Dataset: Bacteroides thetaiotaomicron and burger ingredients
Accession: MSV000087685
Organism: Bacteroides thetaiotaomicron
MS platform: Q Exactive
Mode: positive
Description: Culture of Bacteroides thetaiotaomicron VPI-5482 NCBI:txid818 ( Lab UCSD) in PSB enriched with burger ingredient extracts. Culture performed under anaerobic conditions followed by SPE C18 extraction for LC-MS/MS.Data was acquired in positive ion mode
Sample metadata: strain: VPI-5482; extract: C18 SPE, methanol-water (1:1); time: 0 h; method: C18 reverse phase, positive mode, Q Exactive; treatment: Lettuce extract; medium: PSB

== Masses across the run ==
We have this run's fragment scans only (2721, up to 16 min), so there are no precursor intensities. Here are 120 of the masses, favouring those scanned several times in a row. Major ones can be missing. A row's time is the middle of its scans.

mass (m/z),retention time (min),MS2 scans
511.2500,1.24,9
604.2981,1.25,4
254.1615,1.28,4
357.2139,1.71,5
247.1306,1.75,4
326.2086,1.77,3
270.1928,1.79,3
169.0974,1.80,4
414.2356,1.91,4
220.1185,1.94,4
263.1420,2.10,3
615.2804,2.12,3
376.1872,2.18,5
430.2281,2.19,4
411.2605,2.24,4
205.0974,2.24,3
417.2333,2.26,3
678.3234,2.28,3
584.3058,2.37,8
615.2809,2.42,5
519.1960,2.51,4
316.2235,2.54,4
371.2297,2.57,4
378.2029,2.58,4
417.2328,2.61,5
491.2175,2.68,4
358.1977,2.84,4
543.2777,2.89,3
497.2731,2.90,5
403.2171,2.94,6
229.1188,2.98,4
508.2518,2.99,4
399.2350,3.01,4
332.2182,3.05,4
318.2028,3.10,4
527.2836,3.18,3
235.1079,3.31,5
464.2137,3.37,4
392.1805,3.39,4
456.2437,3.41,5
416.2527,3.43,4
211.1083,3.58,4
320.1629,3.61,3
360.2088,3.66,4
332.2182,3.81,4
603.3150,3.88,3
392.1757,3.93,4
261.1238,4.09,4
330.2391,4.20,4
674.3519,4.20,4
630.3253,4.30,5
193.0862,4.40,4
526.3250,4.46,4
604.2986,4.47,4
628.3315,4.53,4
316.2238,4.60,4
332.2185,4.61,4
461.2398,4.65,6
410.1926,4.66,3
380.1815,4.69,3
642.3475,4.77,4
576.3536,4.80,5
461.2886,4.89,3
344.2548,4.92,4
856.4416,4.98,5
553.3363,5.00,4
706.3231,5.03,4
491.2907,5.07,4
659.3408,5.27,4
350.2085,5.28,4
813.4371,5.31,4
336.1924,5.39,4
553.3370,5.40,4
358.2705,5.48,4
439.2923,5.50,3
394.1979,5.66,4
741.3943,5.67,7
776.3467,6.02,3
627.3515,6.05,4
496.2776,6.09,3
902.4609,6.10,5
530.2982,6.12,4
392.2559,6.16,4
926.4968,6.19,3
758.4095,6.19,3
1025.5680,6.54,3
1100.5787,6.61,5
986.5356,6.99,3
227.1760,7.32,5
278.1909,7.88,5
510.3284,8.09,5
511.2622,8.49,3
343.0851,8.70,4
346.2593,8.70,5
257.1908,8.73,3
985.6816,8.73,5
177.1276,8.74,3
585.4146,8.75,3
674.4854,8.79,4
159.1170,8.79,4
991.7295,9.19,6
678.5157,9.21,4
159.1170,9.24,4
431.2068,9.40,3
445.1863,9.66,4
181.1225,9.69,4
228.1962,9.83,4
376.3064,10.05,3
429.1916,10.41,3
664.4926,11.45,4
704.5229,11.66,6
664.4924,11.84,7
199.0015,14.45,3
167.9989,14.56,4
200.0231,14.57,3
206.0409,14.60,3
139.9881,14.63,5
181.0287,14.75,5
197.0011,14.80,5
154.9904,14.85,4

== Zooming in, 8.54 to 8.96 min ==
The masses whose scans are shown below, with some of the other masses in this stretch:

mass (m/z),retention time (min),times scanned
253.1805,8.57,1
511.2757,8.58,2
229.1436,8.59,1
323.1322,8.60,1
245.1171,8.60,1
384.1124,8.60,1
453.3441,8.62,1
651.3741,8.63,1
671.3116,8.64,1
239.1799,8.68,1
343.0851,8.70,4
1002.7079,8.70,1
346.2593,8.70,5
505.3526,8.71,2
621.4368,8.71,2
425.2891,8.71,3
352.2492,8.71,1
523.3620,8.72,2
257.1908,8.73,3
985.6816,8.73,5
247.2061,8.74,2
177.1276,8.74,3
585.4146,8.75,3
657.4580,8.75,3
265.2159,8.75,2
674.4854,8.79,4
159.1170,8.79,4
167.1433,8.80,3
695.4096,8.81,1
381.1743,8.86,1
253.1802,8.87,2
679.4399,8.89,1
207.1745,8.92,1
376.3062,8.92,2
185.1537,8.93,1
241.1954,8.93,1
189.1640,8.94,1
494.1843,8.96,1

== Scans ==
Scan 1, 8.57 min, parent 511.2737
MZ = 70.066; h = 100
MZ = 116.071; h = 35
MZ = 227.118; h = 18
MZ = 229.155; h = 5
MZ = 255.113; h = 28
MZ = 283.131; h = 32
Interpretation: By mass alone: 116.071 C5H10NO2+, 70.066 C4H8N+. Often a marker: 70.066 (proline immonium); isomers are possible.

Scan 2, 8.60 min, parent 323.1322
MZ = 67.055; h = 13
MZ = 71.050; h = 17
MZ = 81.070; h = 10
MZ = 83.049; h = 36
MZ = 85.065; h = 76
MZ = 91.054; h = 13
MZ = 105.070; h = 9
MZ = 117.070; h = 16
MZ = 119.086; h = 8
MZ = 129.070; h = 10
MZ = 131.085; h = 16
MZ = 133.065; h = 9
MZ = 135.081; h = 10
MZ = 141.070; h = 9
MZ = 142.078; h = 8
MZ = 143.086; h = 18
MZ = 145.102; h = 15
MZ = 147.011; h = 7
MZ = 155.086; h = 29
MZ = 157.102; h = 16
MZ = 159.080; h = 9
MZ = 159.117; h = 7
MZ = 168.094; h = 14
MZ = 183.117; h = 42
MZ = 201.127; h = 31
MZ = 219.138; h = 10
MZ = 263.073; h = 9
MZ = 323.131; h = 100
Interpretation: By mass alone: 159.117 C12H15+, 157.102 C12H13+, 155.086 C12H11+, 145.102 C11H13+, 143.086 C11H11+, 141.070 C11H9+, 135.081 C9H11O+, 131.085 C10H11+, 129.070 C10H9+, 119.086 C9H11+, 117.070 C9H9+, 105.070 C8H9+, 91.054 C7H7+, 85.065 C5H9O+, 83.049 C5H7O+, 81.070 C6H9+, 71.050 C4H7O+, 67.055 C5H7+. Often a marker: 91.054 (benzyl or tropylium); isomers are possible. Ranked ion formulas (unconfirmed): C17H23O4S+ 0.46.

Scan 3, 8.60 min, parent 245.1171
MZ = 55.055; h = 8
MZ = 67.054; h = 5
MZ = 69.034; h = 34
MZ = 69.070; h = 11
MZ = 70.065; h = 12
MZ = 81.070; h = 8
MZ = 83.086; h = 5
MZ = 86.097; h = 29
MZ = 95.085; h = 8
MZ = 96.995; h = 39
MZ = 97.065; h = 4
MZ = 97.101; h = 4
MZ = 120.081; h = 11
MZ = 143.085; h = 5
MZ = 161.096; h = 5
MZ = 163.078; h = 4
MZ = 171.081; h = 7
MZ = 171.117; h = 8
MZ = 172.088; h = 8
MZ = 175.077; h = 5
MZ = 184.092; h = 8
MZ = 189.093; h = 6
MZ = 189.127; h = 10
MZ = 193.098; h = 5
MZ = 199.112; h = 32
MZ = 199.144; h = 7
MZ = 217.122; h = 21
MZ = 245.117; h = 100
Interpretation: Losses from the precursor: CO to 217.122, CH2O2 to 199.112, C2H2O3 to 171.117. By mass alone: 171.117 C13H15+, 143.085 C11H11+, 120.081 C8H10N+, 97.101 C7H13+, 97.065 C6H9O+, 95.085 C7H11+, 86.097 C5H12N+, 83.086 C6H11+, 81.070 C6H9+, 70.065 C4H8N+, 69.070 C5H9+, 69.034 C4H5O+, 67.054 C5H7+, 55.055 C4H7+. Often a marker: 120.081 (phenylalanine immonium), 86.097 (leucine or isoleucine immonium), 70.065 (proline immonium); isomers are possible.

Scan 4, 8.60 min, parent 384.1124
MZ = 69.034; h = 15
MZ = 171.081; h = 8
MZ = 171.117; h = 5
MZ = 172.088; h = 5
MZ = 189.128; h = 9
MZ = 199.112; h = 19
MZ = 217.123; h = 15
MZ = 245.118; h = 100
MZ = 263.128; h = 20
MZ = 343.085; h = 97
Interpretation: Best ion formula, uncertain: C17H22NO7S+. Another ion of the same compound would help confirm this. Estimated probability 0.68.
Peak assignments:
  343.085 C15H19O7S+ loss of C2H3N
  263.128 C15H19O4+
  245.118 C15H17O3+
  217.123 C14H17O2+
  199.112 C14H15O+
  189.128 C13H17O+
  171.117 C13H15+
  171.081 C12H11O+
  69.034 C4H5O+

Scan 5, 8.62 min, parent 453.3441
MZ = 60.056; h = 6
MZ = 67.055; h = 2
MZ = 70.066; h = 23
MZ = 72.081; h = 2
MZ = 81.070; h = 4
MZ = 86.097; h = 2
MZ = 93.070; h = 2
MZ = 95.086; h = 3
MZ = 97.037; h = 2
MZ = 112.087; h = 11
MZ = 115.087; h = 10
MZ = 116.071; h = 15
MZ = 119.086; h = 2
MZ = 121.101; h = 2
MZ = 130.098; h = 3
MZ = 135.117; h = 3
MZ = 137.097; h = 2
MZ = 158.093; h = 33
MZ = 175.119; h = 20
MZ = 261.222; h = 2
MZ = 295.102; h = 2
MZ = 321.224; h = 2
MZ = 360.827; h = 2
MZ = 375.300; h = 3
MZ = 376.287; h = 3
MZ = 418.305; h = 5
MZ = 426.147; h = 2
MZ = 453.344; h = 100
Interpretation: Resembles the [M+H]+ spectrum of FA 19:2 amide of arginine (m/z 451.3643); the precursor differs by +O -CH2. 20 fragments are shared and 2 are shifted. Formula C24H44N4O4, [M+H]+. The link is tentative.
Peak assignments:
  453.344 C24H45N4O4+ precursor
  175.119 C6H15N4O2+
  158.093 C6H12N3O2+
  137.097 C9H13O+
  135.117 C10H15+
  130.098 C5H12N3O+
  121.101 C9H13+
  119.086 C9H11+
  116.071 C5H10NO2+
  115.087 C5H11N2O+
  112.087 C5H10N3+
  95.086 C7H11+
  93.070 C7H9+
  81.070 C6H9+
  72.081 C4H10N+
  70.066 C4H8N+
  67.055 C5H7+

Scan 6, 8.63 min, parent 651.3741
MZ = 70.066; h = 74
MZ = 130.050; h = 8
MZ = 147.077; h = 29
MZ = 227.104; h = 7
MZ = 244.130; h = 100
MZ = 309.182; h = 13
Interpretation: Best ion formula, uncertain: C31H51N6O9+. Estimated probability 0.77.
Peak assignments:
  244.130 C10H18N3O4+
  147.077 C5H11N2O3+
  130.050 C5H8NO3+
  70.066 C4H8N+

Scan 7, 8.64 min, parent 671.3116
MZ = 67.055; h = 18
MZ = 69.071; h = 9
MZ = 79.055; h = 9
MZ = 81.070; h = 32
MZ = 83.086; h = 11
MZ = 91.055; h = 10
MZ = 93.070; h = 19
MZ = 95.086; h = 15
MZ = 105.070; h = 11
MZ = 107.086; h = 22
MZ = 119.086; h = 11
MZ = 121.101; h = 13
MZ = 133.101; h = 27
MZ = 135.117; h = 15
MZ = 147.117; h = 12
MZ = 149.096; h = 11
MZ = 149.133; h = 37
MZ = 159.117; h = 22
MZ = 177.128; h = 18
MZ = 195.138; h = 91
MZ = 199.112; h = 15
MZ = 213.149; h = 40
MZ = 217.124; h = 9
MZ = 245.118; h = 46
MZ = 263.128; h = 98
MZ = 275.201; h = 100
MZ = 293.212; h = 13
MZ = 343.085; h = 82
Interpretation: By mass alone: 159.117 C12H15+, 149.133 C11H17+, 149.096 C10H13O+, 147.117 C11H15+, 135.117 C10H15+, 133.101 C10H13+, 121.101 C9H13+, 119.086 C9H11+, 107.086 C8H11+, 105.070 C8H9+, 95.086 C7H11+, 93.070 C7H9+, 91.055 C7H7+, 83.086 C6H11+, 81.070 C6H9+, 79.055 C6H7+, 67.055 C5H7+. Ranked ion formulas (unconfirmed): C42H43N2O6+ 0.13.

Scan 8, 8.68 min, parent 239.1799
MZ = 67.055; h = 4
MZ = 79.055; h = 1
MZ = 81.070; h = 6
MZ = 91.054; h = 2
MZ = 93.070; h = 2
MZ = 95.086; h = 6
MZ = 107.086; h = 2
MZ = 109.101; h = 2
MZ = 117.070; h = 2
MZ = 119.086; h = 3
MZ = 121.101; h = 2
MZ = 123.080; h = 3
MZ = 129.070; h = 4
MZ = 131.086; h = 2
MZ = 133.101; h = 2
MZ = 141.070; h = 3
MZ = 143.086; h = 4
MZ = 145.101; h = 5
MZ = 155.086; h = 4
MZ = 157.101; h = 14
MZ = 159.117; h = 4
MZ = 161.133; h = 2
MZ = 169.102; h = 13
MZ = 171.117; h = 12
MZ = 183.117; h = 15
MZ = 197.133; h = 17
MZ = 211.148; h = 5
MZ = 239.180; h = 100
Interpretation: Ion formula C18H23+; adduct and structure open. Estimated probability 0.96.
Peak assignments:
  239.180 C18H23+ precursor
  211.148 C16H19+ loss of C2H4
  197.133 C15H17+ loss of C3H6
  183.117 C14H15+ loss of C4H8
  171.117 C13H15+ loss of C5H8
  169.102 C13H13+ loss of C5H10
  161.133 C12H17+ loss of C6H6
  159.117 C12H15+ loss of C6H8
  157.101 C12H13+ loss of C6H10
  155.086 C12H11+ loss of C6H12
  145.101 C11H13+ loss of C7H10
  143.086 C11H11+ loss of C7H12
  141.070 C11H9+ loss of C7H14
  133.101 C10H13+
  131.086 C10H11+
  129.070 C10H9+
  121.101 C9H13+
  119.086 C9H11+
  117.070 C9H9+
  109.101 C8H13+
  107.086 C8H11+
  95.086 C7H11+
  93.070 C7H9+
  91.054 C7H7+
  81.070 C6H9+
  79.055 C6H7+
  67.055 C5H7+

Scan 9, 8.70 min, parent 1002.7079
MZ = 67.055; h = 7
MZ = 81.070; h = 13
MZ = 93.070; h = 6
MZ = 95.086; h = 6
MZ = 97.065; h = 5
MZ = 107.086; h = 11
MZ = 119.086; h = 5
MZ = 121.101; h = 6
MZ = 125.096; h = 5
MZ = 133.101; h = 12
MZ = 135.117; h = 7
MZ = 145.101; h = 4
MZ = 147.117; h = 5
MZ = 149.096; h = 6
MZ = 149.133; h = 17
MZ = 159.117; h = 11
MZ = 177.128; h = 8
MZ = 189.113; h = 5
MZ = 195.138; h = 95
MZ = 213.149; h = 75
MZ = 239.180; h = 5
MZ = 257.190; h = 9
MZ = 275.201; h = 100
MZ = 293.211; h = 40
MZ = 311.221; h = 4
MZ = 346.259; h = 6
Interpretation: By mass alone: 159.117 C12H15+, 149.133 C11H17+, 149.096 C10H13O+, 147.117 C11H15+, 135.117 C10H15+, 133.101 C10H13+, 125.096 C8H13O+, 121.101 C9H13+, 107.086 C8H11+, 95.086 C7H11+, 93.070 C7H9+, 81.070 C6H9+, 67.055 C5H7+.

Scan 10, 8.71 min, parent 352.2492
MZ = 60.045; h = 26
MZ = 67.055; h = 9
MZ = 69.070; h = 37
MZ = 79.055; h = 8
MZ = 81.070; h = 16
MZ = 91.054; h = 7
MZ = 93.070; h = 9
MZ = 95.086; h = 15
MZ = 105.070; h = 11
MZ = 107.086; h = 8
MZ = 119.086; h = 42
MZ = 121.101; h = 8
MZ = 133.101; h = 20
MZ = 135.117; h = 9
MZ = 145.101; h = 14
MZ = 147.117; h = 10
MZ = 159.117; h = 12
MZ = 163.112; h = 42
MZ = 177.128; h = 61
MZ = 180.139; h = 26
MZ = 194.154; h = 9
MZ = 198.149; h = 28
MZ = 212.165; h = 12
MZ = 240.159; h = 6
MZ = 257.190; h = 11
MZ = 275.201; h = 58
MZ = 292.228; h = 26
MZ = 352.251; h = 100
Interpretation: Best ion formula, uncertain: C20H34NO4+. Estimated probability 0.53.
Peak assignments:
  352.251 C20H34NO4+ precursor
  292.228 C18H30NO2+ loss of C2H4O2
  275.201 C18H27O2+ loss of C2H7NO2
  257.190 C18H25O+
  240.159 C13H22NO3+
  212.165 C12H22NO2+
  198.149 C11H20NO2+
  194.154 C12H20NO+
  180.139 C11H18NO+
  177.128 C12H17O+
  163.112 C11H15O+
  159.117 C12H15+
  147.117 C11H15+
  145.101 C11H13+
  135.117 C10H15+
  133.101 C10H13+
  121.101 C9H13+
  119.086 C9H11+
  107.086 C8H11+
  105.070 C8H9+
  95.086 C7H11+
  93.070 C7H9+
  91.054 C7H7+
  81.070 C6H9+
  79.055 C6H7+
  69.070 C5H9+
  67.055 C5H7+
  60.045 C2H6NO+

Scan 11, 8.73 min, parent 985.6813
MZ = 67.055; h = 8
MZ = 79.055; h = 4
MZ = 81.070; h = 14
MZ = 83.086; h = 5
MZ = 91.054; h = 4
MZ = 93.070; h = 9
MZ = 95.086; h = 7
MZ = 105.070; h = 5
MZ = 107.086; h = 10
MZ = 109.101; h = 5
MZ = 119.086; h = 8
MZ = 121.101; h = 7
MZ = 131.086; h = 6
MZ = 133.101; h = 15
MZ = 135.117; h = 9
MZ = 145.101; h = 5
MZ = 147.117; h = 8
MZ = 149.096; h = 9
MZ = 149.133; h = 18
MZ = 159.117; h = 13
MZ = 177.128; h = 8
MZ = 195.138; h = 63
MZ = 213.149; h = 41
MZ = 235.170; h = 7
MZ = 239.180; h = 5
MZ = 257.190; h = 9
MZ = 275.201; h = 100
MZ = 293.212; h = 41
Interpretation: By mass alone: 159.117 C12H15+, 149.133 C11H17+, 149.096 C10H13O+, 147.117 C11H15+, 145.101 C11H13+, 135.117 C10H15+, 133.101 C10H13+, 131.086 C10H11+, 121.101 C9H13+, 119.086 C9H11+, 107.086 C8H11+, 105.070 C8H9+, 95.086 C7H11+, 93.070 C7H9+, 83.086 C6H11+, 81.070 C6H9+, 67.055 C5H7+.

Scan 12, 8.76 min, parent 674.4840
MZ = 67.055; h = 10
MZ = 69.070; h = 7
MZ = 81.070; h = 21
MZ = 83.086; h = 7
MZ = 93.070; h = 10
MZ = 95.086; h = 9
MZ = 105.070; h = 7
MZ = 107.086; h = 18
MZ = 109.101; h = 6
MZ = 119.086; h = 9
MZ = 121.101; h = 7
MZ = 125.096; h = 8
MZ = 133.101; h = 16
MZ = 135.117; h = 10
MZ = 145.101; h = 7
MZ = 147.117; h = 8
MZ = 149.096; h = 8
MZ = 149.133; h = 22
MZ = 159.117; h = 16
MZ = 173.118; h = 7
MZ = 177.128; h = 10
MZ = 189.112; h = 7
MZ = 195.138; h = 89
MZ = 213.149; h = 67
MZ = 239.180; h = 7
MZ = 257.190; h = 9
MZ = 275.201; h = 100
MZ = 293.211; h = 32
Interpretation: Ion C36H68NO10+, likely [M+NH4]+ of C36H64O10; structure open. Estimated probability 0.71.
Peak assignments:
  293.211 C18H29O3+
  275.201 C18H27O2+
  257.190 C18H25O+
  239.180 C18H23+
  213.149 C12H21O3+
  195.138 C12H19O2+
  189.112 C9H17O4+
  177.128 C12H17O+
  173.118 C9H17O3+
  159.117 C12H15+
  149.133 C11H17+
  149.096 C10H13O+
  147.117 C11H15+
  145.101 C11H13+
  135.117 C10H15+
  133.101 C10H13+
  125.096 C8H13O+
  121.101 C9H13+
  119.086 C9H11+
  109.101 C8H13+
  107.086 C8H11+
  105.070 C8H9+
  95.086 C7H11+
  93.070 C7H9+
  83.086 C6H11+
  81.070 C6H9+
  69.070 C5H9+
  67.055 C5H7+

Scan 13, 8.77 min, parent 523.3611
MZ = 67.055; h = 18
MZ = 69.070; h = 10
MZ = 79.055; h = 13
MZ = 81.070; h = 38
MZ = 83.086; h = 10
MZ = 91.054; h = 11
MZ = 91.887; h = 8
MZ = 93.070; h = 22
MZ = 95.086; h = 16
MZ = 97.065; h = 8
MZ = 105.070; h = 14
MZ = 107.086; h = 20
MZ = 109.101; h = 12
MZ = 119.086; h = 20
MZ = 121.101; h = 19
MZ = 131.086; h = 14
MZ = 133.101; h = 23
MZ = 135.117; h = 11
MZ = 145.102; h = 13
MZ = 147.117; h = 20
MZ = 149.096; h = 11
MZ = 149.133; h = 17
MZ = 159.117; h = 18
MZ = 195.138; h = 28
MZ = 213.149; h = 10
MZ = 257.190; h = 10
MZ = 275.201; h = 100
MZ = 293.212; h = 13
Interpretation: Best ion formula, uncertain: C30H51O7+. Estimated probability 0.65.
Peak assignments:
  293.212 C18H29O3+
  275.201 C18H27O2+
  257.190 C18H25O+
  213.149 C12H21O3+
  195.138 C12H19O2+
  159.117 C12H15+
  149.133 C11H17+
  149.096 C10H13O+
  147.117 C11H15+
  145.102 C11H13+
  135.117 C10H15+
  133.101 C10H13+
  131.086 C10H11+
  121.101 C9H13+
  119.086 C9H11+
  109.101 C8H13+
  107.086 C8H11+
  105.070 C8H9+
  97.065 C6H9O+
  95.086 C7H11+
  93.070 C7H9+
  91.054 C7H7+
  83.086 C6H11+
  81.070 C6H9+
  79.055 C6H7+
  69.070 C5H9+
  67.055 C5H7+

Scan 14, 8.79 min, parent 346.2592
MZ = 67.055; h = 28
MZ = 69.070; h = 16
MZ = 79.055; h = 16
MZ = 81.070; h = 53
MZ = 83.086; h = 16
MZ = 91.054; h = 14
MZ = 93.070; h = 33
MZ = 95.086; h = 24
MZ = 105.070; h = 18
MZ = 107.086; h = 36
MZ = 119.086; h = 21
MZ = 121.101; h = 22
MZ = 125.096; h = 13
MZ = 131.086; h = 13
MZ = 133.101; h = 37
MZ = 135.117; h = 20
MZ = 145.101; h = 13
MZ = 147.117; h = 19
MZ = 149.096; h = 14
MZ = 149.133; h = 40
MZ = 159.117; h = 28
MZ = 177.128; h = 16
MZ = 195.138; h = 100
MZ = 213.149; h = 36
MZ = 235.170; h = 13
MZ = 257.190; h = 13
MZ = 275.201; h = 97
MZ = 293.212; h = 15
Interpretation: Ion C18H36NO5+, likely [M+NH4]+ of C18H32O5; structure open. Estimated probability 0.98.
Peak assignments:
  293.212 C18H29O3+ loss of 2 H2O + NH3
  275.201 C18H27O2+
  257.190 C18H25O+
  235.170 C15H23O2+
  213.149 C12H21O3+
  177.128 C12H17O+
  159.117 C12H15+
  149.133 C11H17+
  149.096 C10H13O+
  147.117 C11H15+
  145.101 C11H13+
  135.117 C10H15+
  133.101 C10H13+
  131.086 C10H11+
  125.096 C8H13O+
  121.101 C9H13+
  119.086 C9H11+
  107.086 C8H11+
  105.070 C8H9+
  95.086 C7H11+
  93.070 C7H9+
  91.054 C7H7+
  83.086 C6H11+
  81.070 C6H9+
  79.055 C6H7+
  69.070 C5H9+
  67.055 C5H7+

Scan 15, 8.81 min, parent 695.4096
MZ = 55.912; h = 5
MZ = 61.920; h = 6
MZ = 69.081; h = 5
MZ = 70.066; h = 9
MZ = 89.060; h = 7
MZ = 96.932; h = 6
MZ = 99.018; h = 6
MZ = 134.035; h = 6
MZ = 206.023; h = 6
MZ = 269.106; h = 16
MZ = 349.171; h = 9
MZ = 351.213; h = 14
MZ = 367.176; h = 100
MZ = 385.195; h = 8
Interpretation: By mass alone: 89.060 C4H9O2+, 70.066 C4H8N+.

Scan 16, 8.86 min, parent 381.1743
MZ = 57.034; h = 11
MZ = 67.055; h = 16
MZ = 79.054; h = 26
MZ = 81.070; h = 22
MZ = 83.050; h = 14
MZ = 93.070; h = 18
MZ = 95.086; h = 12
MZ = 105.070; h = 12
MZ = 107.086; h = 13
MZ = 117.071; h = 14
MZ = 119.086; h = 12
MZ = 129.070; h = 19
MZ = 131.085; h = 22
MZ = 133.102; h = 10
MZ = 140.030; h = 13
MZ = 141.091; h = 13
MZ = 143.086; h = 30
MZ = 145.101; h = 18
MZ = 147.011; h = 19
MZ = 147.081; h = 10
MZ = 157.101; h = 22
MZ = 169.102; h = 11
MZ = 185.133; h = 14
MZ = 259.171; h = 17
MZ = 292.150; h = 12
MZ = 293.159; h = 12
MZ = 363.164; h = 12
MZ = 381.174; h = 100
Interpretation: Best ion formula, uncertain: C20H29O5S+. Estimated probability 0.60.
Peak assignments:
  381.174 C20H29O5S+ precursor
  363.164 C20H27O4S+ loss of H2O
  293.159 C17H25O2S+ loss of C3H4O3
  292.150 C17H24O2S+•
  185.133 C14H17+
  169.102 C13H13+
  157.101 C12H13+
  147.081 C10H11O+
  147.011 C5H7O3S+
  145.101 C11H13+
  143.086 C11H11+
  141.091 C8H13O2+
  140.030 C7H8OS+•
  133.102 C10H13+
  131.085 C10H11+
  129.070 C10H9+
  119.086 C9H11+
  117.071 C9H9+
  107.086 C8H11+
  105.070 C8H9+
  95.086 C7H11+
  93.070 C7H9+
  83.050 C5H7O+
  81.070 C6H9+
  79.054 C6H7+
  67.055 C5H7+
  57.034 C3H5O+

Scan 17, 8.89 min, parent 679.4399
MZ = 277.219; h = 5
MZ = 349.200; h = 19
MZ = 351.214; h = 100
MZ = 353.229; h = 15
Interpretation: Ion formula C36H64NaO10+; adduct and structure open. Another ion of the same compound would help confirm this. Estimated probability 0.96.
Peak assignments:
  353.229 C18H34NaO5+
  351.214 C18H32NaO5+
  349.200 C18H30NaO5+

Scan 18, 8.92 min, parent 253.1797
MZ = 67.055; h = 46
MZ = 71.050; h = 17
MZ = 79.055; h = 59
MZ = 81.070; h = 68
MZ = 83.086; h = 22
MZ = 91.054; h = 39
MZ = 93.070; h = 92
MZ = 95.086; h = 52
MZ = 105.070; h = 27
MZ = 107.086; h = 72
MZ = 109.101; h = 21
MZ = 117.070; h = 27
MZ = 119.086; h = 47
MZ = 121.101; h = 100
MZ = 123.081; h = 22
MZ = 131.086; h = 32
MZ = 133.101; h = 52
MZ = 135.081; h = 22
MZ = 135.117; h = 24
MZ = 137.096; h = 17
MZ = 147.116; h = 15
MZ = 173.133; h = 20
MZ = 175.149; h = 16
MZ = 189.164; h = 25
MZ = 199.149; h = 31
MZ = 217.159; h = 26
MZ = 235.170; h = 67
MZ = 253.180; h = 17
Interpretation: Ion formula C15H25O3+; adduct and structure open. Estimated probability 1.00.
Peak assignments:
  253.180 C15H25O3+ precursor
  235.170 C15H23O2+ loss of H2O
  217.159 C15H21O+ loss of 2 H2O
  199.149 C15H19+ loss of 3 H2O
  189.164 C14H21+ loss of CH2O2 + H2O
  175.149 C13H19+ loss of C2H6O3
  173.133 C13H17+
  147.116 C11H15+
  137.096 C9H13O+
  135.117 C10H15+
  135.081 C9H11O+
  133.101 C10H13+
  131.086 C10H11+
  123.081 C8H11O+
  121.101 C9H13+
  119.086 C9H11+
  117.070 C9H9+
  109.101 C8H13+
  107.086 C8H11+
  105.070 C8H9+
  95.086 C7H11+
  93.070 C7H9+
  91.054 C7H7+
  83.086 C6H11+
  81.070 C6H9+
  79.055 C6H7+
  71.050 C4H7O+
  67.055 C5H7+

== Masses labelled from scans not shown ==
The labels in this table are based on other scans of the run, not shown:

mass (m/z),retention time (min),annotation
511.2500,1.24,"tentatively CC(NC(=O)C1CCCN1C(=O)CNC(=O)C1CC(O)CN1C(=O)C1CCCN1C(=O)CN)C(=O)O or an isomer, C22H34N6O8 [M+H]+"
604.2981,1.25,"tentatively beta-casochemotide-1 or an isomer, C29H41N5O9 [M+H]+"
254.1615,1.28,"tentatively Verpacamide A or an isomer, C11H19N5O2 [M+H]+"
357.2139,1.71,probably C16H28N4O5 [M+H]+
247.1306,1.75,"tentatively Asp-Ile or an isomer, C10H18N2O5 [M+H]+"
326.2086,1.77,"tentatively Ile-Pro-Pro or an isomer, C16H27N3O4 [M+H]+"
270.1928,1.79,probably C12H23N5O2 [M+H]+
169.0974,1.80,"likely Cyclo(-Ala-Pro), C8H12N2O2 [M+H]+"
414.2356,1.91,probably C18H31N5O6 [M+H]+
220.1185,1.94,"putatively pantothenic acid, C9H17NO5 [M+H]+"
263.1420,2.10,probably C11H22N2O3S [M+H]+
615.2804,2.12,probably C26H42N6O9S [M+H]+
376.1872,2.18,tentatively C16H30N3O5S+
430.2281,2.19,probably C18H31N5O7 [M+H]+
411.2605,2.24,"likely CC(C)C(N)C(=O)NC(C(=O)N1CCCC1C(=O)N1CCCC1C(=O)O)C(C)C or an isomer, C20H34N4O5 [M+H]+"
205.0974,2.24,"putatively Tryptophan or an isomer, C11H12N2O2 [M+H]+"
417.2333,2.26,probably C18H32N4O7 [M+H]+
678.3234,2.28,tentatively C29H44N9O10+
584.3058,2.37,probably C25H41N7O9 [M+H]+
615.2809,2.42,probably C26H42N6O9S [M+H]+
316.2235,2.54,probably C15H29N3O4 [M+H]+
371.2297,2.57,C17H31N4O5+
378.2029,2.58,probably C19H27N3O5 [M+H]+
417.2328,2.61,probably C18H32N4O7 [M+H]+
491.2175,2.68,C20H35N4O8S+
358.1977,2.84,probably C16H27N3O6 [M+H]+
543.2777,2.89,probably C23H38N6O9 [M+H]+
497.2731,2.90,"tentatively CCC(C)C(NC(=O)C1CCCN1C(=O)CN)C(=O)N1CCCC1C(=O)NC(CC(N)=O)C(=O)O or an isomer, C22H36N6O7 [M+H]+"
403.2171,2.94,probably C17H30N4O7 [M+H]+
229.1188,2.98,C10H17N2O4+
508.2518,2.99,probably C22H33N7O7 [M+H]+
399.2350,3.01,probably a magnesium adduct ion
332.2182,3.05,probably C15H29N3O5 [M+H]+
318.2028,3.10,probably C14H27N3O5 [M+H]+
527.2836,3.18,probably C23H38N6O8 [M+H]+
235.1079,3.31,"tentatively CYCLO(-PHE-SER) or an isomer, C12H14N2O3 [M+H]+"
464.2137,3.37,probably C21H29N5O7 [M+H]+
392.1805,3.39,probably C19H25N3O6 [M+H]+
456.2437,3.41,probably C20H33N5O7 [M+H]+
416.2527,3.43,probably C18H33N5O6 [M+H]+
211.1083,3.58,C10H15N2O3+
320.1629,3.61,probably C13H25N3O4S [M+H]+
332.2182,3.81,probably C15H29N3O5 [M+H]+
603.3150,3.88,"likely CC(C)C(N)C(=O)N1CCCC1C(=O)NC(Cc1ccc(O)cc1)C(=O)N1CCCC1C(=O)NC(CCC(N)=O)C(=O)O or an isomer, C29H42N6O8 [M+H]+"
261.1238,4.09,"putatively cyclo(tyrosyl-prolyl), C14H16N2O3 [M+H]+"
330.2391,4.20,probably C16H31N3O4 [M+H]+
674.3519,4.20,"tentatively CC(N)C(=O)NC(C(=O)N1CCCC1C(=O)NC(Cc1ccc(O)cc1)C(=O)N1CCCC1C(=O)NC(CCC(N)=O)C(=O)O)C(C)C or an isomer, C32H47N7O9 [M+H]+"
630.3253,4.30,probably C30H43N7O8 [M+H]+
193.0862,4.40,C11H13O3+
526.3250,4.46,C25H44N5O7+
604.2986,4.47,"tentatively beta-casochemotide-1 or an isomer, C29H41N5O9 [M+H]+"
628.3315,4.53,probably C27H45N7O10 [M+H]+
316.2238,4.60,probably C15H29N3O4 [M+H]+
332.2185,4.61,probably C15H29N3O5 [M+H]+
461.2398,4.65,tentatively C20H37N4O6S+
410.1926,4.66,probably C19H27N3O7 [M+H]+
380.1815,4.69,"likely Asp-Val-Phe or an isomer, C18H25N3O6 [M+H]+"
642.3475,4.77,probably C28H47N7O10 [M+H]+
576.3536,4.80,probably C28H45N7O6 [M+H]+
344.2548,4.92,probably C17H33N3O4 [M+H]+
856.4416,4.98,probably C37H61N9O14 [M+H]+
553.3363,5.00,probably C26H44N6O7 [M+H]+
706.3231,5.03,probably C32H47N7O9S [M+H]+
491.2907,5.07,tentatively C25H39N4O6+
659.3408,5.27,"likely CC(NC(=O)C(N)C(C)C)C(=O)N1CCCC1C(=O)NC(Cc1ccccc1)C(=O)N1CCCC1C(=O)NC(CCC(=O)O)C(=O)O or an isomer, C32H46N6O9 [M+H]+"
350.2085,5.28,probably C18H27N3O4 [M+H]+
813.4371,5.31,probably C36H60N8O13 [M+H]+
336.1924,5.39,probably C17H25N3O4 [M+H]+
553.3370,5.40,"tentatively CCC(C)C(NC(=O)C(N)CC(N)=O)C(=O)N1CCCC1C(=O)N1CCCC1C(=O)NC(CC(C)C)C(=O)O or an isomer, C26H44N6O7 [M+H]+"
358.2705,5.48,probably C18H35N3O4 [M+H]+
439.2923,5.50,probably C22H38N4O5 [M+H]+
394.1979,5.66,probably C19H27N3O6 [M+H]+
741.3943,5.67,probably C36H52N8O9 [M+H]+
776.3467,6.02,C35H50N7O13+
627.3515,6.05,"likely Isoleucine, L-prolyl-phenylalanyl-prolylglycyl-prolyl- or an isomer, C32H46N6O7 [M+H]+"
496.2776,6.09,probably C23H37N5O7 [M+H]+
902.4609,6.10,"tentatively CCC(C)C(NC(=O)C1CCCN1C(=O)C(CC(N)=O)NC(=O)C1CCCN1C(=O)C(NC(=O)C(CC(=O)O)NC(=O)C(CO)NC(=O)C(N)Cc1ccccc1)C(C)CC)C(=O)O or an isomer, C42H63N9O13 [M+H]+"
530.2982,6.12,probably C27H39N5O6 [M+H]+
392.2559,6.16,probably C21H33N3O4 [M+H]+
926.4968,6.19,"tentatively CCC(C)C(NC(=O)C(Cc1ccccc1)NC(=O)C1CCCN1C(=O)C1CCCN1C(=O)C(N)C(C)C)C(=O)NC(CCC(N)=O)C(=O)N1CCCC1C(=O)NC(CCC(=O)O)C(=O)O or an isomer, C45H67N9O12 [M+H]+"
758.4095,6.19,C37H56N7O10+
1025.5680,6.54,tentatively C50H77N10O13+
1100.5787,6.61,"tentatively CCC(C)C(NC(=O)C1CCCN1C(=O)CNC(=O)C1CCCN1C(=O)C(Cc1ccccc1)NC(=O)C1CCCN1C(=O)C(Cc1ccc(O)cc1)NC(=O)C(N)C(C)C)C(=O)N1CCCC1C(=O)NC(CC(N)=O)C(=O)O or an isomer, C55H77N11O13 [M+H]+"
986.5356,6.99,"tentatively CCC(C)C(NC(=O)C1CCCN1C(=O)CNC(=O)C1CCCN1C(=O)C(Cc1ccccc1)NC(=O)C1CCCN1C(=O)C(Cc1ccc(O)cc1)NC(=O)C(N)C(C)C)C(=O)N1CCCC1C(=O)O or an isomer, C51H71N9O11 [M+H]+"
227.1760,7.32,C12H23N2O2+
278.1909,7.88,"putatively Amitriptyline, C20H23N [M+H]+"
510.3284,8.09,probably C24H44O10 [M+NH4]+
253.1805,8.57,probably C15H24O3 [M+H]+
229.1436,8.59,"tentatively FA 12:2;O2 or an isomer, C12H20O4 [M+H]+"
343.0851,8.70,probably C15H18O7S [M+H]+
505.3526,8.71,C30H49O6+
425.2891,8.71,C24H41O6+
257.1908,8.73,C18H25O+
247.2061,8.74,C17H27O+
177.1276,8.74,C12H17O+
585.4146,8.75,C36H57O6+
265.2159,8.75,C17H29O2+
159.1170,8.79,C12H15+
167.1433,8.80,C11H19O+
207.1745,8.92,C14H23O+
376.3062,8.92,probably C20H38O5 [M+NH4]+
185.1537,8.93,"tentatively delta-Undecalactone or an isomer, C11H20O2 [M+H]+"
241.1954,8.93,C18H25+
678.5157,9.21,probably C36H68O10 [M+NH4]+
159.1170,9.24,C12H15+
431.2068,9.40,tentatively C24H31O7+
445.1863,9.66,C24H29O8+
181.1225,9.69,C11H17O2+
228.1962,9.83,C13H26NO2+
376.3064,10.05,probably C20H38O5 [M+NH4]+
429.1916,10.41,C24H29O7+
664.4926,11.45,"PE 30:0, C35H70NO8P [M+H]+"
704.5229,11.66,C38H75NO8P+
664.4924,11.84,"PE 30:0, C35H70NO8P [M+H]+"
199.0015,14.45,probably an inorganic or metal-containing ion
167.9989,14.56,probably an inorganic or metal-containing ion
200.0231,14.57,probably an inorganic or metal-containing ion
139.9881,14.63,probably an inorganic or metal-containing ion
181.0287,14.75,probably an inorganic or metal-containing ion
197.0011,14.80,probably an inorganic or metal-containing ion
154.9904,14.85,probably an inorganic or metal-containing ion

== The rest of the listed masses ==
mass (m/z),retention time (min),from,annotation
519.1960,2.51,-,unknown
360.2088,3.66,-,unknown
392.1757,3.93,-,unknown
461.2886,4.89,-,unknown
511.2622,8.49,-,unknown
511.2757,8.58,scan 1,unknown
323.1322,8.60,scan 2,unknown
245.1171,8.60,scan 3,unknown
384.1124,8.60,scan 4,tentatively C17H22NO7S+
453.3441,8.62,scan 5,probably C24H44N4O4 [M+H]+
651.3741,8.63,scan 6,tentatively C31H51N6O9+
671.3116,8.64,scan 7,unknown
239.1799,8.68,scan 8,C18H23+
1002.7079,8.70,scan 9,unknown
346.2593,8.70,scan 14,probably C18H32O5 [M+NH4]+
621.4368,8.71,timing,probably [M+H-2H2O]+ of the molecule that gives 674.4854 (C36H64O10)
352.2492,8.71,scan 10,tentatively C20H34NO4+
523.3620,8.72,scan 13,tentatively C30H51O7+
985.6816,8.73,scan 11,unknown
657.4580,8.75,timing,probably [2M+H]+ of the molecule that gives 346.2593 (C18H32O5)
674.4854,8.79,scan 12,probably C36H64O10 [M+NH4]+
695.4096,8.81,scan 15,unknown
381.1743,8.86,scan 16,tentatively C20H29O5S+
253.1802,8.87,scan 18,C15H25O3+
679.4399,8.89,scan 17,probably C36H64NaO10+
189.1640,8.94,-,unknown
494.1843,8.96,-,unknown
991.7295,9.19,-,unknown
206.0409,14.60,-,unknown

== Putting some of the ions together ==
- At 8.70 min, 2 masses probably come from one molecule, C18H32O5: 346.2593 [M+NH4]+ and 657.4580 [2M+H]+.
- At 8.79 min, 2 masses probably come from one molecule, C36H64O10: 674.4854 [M+NH4]+ and 621.4368 [M+H-2H2O]+.